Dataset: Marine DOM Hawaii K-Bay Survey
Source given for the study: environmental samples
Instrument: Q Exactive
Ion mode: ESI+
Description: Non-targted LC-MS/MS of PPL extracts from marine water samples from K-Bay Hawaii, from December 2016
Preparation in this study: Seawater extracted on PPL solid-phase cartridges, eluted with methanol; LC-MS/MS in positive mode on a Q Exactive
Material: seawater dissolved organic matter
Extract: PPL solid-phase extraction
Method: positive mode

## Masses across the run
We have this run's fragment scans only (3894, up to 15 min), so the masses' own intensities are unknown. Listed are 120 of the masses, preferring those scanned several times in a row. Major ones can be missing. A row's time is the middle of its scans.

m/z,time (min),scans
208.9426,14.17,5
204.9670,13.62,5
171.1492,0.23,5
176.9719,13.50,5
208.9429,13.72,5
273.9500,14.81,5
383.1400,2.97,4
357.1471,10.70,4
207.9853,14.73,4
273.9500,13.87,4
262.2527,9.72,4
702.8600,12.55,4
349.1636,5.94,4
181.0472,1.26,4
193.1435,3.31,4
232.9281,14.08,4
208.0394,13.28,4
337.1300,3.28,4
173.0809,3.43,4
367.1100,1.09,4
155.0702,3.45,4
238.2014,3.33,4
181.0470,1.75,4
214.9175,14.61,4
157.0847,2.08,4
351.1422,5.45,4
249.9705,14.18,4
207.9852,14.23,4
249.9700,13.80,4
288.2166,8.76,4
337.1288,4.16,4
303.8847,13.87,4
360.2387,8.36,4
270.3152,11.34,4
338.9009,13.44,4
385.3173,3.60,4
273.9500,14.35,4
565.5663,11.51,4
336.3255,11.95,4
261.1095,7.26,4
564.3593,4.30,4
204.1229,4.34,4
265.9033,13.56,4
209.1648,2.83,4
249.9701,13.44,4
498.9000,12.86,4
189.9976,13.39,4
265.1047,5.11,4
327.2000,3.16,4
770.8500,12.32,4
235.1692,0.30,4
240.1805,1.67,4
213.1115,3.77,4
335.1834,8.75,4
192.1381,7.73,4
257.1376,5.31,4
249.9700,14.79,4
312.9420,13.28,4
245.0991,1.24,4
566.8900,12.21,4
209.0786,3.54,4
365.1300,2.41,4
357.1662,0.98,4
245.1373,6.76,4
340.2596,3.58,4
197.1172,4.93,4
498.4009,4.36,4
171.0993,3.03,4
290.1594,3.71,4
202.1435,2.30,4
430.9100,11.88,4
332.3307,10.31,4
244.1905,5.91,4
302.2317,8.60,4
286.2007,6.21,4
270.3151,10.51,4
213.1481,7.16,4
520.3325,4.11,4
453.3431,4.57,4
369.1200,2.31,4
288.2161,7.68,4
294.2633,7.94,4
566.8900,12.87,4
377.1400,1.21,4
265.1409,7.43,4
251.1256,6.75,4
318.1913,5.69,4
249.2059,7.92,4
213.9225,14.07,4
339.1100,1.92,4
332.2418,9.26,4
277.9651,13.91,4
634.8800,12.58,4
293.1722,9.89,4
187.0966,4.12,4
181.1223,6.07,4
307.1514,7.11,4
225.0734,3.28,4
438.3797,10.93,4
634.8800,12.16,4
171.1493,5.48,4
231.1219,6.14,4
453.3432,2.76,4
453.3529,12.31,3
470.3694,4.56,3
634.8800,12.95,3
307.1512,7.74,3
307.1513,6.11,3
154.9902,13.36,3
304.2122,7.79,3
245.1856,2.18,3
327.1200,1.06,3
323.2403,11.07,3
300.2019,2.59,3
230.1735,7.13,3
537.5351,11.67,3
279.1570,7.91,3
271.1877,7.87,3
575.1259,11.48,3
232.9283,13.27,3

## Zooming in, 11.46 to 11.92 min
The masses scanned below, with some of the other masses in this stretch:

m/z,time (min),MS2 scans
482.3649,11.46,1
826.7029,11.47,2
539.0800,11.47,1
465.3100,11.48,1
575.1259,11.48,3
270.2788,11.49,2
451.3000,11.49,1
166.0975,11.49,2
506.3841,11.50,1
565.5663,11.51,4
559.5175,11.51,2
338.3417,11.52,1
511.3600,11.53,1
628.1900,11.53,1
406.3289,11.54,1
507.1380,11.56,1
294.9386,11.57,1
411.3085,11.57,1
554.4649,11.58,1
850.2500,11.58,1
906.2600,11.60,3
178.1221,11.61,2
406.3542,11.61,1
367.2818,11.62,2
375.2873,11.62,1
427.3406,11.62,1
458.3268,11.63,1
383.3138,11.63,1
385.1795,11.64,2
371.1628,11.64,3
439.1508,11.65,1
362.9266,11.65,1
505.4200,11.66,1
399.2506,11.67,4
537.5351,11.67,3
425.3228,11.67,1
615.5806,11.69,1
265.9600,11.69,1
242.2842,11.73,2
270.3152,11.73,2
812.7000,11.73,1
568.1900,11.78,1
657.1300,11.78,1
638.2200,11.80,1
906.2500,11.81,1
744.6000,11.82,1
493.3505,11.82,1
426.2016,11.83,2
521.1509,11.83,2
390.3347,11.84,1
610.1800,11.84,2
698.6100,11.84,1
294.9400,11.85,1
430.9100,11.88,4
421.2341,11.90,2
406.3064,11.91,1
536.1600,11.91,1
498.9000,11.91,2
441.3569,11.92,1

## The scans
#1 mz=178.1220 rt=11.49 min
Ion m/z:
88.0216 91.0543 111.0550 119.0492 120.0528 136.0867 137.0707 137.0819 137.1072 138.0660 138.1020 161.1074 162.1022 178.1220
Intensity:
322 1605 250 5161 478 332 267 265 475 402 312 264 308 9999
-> Composition C11H16NO+; not identified further. Estimated probability 0.96.
Assigned peaks:
m/z 91.0543 C7H7+ (loss of C4H9NO)
m/z 119.0492 C8H7O+ (loss of C3H9N)
m/z 178.1220 C11H16NO+ (precursor)

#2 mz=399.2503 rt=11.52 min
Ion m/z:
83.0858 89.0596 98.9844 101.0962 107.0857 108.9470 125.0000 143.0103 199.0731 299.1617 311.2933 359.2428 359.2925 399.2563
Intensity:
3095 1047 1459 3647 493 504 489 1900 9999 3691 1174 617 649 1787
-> C18H39O7P, [M+H]+: Tri(butoxyethyl)phosphate or an isomer (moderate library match). CCCCOCCOP(=O)(OCCOCCCC)OCCOCCCC.
Assigned peaks:
m/z 83.0858 C6H11+
m/z 98.9844 H4O4P+
m/z 101.0962 C6H13O+
m/z 125.0000 C2H6O4P+
m/z 143.0103 C2H8O5P+
m/z 199.0731 C6H16O5P+
m/z 299.1617 C12H28O6P+

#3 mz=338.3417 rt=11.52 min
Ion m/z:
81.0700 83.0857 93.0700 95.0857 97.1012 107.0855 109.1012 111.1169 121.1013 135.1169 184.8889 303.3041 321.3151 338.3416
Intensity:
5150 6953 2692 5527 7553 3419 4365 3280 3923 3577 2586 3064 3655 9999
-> Ion C22H44NO+, likely [M+H]+ of C22H43NO; structure open. Estimated probability 0.95.
Assigned peaks:
m/z 81.0700 C6H9+
m/z 83.0857 C6H11+
m/z 93.0700 C7H9+
m/z 95.0857 C7H11+
m/z 97.1012 C7H13+
m/z 107.0855 C8H11+
m/z 109.1012 C8H13+
m/z 111.1169 C8H15+
m/z 121.1013 C9H13+
m/z 135.1169 C10H15+
m/z 303.3041 C22H39+ (loss of H2O + NH3)
m/z 321.3151 C22H41O+ (loss of NH3)
m/z 338.3416 C22H44NO+ (precursor)

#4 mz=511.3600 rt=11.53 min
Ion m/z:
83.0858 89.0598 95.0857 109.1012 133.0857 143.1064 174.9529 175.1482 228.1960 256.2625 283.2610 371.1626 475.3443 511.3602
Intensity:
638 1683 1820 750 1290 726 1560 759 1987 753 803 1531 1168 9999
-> By mass alone: 109.1012 C8H13+, 95.0857 C7H11+, 89.0598 C4H9O2+, 83.0858 C6H11+. Possible markers: 89.0598 (polyethylene glycol unit).

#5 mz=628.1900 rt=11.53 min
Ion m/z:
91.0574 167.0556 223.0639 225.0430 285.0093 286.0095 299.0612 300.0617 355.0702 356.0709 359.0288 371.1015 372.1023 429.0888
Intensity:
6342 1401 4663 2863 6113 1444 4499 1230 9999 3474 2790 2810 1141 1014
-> Likely siloxane background ion. Estimated probability 0.95.

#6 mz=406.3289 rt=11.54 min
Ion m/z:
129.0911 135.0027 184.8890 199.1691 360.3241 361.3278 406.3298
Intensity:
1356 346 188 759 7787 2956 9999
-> Ion C23H45NNaO3+, likely [M+Na]+ of C23H45NO3; structure open. Another ion of the same compound would help confirm this. Estimated probability 0.92.
Assigned peaks:
m/z 129.0911 C7H13O2+
m/z 199.1691 C12H23O2+
m/z 360.3241 C22H43NNaO+ (loss of CH2O2)
m/z 406.3298 C23H45NNaO3+ (precursor)

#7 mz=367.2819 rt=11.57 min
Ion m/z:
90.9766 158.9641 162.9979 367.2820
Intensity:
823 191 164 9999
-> Composition C20H40NaO4+; not identified further. Another ion of the same compound would help confirm this.

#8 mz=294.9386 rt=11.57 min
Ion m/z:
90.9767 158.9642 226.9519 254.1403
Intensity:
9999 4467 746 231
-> Likely salt cluster ion. Estimated probability 0.80.

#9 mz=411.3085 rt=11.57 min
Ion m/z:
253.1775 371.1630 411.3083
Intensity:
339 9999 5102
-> Best ion formula, uncertain: C22H44NaO5+. Another ion of the same compound would help confirm this. Much of the strong signal is not assigned to this ion.

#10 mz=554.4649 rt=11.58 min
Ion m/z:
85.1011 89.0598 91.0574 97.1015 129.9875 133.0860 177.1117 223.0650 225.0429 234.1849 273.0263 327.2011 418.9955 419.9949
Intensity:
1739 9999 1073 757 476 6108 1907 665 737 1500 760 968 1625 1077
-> Tentatively CCCCCCCCCCCCCCCOCCOCCOCCOCCOCCOCCOCCO or a related isomer (C29H60O8, [M+NH4]+). Estimated probability 0.51.
Chance of each structure for C29H60O8 [M+NH4]+:
CCCCCCCCCCCCCCCOCCOCCOCCOCCOCCOCCOCCO 0.42
not listed 0.58
Assigned peaks:
m/z 85.1011 C6H13+
m/z 97.1015 C7H13+
m/z 234.1849 C15H24NO+
m/z 327.2011 C14H31O8+

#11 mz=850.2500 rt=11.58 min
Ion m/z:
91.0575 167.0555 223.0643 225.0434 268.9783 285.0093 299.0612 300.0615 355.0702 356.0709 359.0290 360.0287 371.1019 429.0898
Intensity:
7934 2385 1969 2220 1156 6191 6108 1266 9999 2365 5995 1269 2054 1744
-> Likely siloxane background ion. Estimated probability 0.95.

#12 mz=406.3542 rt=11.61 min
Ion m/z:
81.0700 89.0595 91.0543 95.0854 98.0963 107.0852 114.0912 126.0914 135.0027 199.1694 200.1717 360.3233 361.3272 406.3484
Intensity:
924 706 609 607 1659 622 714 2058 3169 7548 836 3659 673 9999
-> By mass alone: 107.0852 C8H11+, 98.0963 C6H12N+, 95.0854 C7H11+, 91.0543 C7H7+, 89.0595 C4H9O2+, 81.0700 C6H9+.

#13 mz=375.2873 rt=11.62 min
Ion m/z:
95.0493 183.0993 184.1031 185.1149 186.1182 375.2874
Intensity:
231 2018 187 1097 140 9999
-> Candidate ion formulas, none certain: C22H40NaO3+ 0.09.

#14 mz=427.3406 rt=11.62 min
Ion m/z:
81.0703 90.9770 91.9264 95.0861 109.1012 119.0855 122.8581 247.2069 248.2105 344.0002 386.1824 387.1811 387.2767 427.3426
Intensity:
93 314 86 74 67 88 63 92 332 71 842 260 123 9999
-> By mass alone: 119.0855 C9H11+, 109.1012 C8H13+, 95.0861 C7H11+, 81.0703 C6H9+.

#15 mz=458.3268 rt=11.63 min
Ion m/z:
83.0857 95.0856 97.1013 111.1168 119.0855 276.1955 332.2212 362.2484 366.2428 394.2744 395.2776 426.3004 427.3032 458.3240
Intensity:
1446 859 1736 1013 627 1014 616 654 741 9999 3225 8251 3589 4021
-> Ion C28H44NO4+, likely [M+H]+ of C28H43NO4; structure open. Estimated probability 0.72.
Assigned peaks:
m/z 83.0857 C6H11+
m/z 95.0856 C7H11+
m/z 97.1013 C7H13+
m/z 111.1168 C8H15+
m/z 119.0855 C9H11+
m/z 276.1955 C17H26NO2+
m/z 332.2212 C20H30NO3+
m/z 362.2484 C25H32NO+
m/z 394.2744 C26H36NO2+
m/z 426.3004 C27H40NO3+ (loss of CH4O)
m/z 458.3240 C28H44NO4+ (precursor)

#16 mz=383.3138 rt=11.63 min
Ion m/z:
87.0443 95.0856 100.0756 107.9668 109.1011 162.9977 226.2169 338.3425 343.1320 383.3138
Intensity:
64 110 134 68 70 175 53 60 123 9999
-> Best ion formula, uncertain: C21H44NaO4+. Another ion of the same compound would help confirm this.

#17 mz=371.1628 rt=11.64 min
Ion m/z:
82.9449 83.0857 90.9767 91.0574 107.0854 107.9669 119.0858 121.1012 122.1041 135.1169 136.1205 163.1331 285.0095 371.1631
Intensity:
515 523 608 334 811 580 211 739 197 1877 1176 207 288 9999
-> Likely siloxane background ion. A better scan would help confirm this. Estimated probability 0.93.

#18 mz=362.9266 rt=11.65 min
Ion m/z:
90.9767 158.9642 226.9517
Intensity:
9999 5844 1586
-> Likely salt cluster ion. Estimated probability 0.94.

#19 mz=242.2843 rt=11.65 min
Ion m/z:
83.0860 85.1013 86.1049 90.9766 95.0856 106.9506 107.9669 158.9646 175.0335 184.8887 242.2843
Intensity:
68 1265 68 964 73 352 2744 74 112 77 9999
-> Composition C16H36N+; not identified further.

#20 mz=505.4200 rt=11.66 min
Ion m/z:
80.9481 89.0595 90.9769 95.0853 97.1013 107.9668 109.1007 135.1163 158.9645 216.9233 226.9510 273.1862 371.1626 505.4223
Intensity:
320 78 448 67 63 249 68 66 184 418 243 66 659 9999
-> By mass alone: 135.1163 C10H15+, 109.1007 C8H13+, 97.1013 C7H13+, 95.0853 C7H11+, 89.0595 C4H9O2+.

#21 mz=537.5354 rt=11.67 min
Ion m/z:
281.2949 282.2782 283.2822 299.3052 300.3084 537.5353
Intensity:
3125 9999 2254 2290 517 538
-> Tentatively N-[2-(hexadecanoylamino)ethyl]hexadecanamide, CCCCCCCCCCCCCCCC(=O)NCCNC(=O)CCCCCCCCCCCCCCC or a related isomer (C34H68N2O2, [M+H]+). Estimated probability 0.68.
Assigned peaks:
m/z 281.2949 C18H37N2+
m/z 282.2782 C18H36NO+
m/z 299.3052 C18H39N2O+
m/z 537.5353 C34H69N2O2+ (precursor)

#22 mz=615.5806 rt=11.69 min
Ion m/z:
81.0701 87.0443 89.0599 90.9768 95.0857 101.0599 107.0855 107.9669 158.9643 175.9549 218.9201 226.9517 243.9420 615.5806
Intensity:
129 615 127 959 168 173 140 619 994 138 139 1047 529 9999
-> Likely inorganic or metal-containing ion. Estimated probability 0.80.

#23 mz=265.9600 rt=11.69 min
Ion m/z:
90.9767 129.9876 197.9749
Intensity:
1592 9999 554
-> Likely inorganic or metal-containing ion. Estimated probability 0.80.

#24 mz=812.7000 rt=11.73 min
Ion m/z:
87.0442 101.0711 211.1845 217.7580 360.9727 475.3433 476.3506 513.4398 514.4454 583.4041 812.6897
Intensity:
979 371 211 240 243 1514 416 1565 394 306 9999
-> By mass alone: 101.0711 C4H9N2O+, 87.0442 C4H7O2+.

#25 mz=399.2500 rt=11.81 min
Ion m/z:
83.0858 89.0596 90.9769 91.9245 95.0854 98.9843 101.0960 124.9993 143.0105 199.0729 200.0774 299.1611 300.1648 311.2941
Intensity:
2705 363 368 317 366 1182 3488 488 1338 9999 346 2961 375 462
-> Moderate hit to Tri(butoxyethyl)phosphate, CCCCOCCOP(=O)(OCCOCCCC)OCCOCCCC; C18H39O7P as [M+H]+. The formula is firmer than the structure.
Assigned peaks:
m/z 83.0858 C6H11+
m/z 98.9843 H4O4P+
m/z 101.0960 C6H13O+
m/z 124.9993 C2H6O4P+
m/z 143.0105 C2H8O5P+
m/z 199.0729 C6H16O5P+
m/z 299.1611 C12H28O6P+

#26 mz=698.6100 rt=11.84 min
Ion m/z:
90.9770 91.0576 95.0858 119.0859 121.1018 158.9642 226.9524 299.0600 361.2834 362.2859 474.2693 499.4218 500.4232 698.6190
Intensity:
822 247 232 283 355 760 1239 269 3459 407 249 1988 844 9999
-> By mass alone: 121.1018 C9H13+, 119.0859 C9H11+, 95.0858 C7H11+.

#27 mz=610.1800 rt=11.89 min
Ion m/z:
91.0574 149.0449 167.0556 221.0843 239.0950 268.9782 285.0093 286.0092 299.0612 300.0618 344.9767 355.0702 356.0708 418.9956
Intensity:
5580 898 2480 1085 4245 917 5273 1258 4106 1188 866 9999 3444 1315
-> Likely siloxane background ion. Estimated probability 0.95.

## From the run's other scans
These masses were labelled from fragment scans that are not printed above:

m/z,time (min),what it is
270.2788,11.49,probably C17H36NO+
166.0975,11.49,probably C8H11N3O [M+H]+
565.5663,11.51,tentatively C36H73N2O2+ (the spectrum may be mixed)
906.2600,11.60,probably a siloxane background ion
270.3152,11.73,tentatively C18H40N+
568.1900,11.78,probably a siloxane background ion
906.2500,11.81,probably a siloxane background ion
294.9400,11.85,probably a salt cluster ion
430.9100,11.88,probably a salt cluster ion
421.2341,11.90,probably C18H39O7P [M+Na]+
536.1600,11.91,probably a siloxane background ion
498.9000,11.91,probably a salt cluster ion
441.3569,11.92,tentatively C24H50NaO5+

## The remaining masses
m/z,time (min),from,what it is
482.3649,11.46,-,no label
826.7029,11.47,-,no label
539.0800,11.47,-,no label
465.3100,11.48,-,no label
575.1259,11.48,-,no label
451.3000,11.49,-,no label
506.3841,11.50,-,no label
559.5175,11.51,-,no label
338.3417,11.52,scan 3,probably C22H43NO [M+H]+
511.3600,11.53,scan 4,no label
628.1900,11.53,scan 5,probably a siloxane background ion
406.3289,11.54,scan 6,probably C23H45NO3 [M+Na]+
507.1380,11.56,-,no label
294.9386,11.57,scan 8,probably a salt cluster ion
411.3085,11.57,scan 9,tentatively C22H44NaO5+ (the spectrum may be mixed)
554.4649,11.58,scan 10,"tentatively CCCCCCCCCCCCCCCOCCOCCOCCOCCOCCOCCOCCO or an isomer, C29H60O8 [M+NH4]+, usually a lab contaminant"
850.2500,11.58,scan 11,probably a siloxane background ion
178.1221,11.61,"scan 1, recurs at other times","C11H16NO+ (perhaps background, or a peak's tail)"
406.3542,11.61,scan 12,no label
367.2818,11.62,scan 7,probably C20H40NaO4+
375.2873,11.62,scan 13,no label
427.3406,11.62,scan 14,no label
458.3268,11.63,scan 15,probably C28H43NO4 [M+H]+
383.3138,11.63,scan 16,tentatively C21H44NaO4+
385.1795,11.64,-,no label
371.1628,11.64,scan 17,probably a siloxane background ion
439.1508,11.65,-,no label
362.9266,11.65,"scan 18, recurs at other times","probably a salt cluster ion (perhaps background, or a peak's tail)"
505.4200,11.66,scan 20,no label
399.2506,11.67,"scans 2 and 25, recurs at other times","tentatively Tri(butoxyethyl)phosphate or an isomer, C18H39O7P [M+H]+, usually a lab contaminant (perhaps background, or a peak's tail)"
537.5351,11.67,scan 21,"tentatively N-[2-(hexadecanoylamino)ethyl]hexadecanamide or an isomer, C34H68N2O2 [M+H]+, usually a lab contaminant"
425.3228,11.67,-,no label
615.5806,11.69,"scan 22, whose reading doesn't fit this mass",no label
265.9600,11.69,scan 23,probably an inorganic or metal-containing ion
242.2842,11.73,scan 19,probably C16H36N+
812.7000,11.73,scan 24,no label
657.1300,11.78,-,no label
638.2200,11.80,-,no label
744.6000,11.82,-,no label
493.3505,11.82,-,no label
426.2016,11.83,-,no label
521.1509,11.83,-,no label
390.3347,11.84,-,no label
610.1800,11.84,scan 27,probably a siloxane background ion
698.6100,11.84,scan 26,no label
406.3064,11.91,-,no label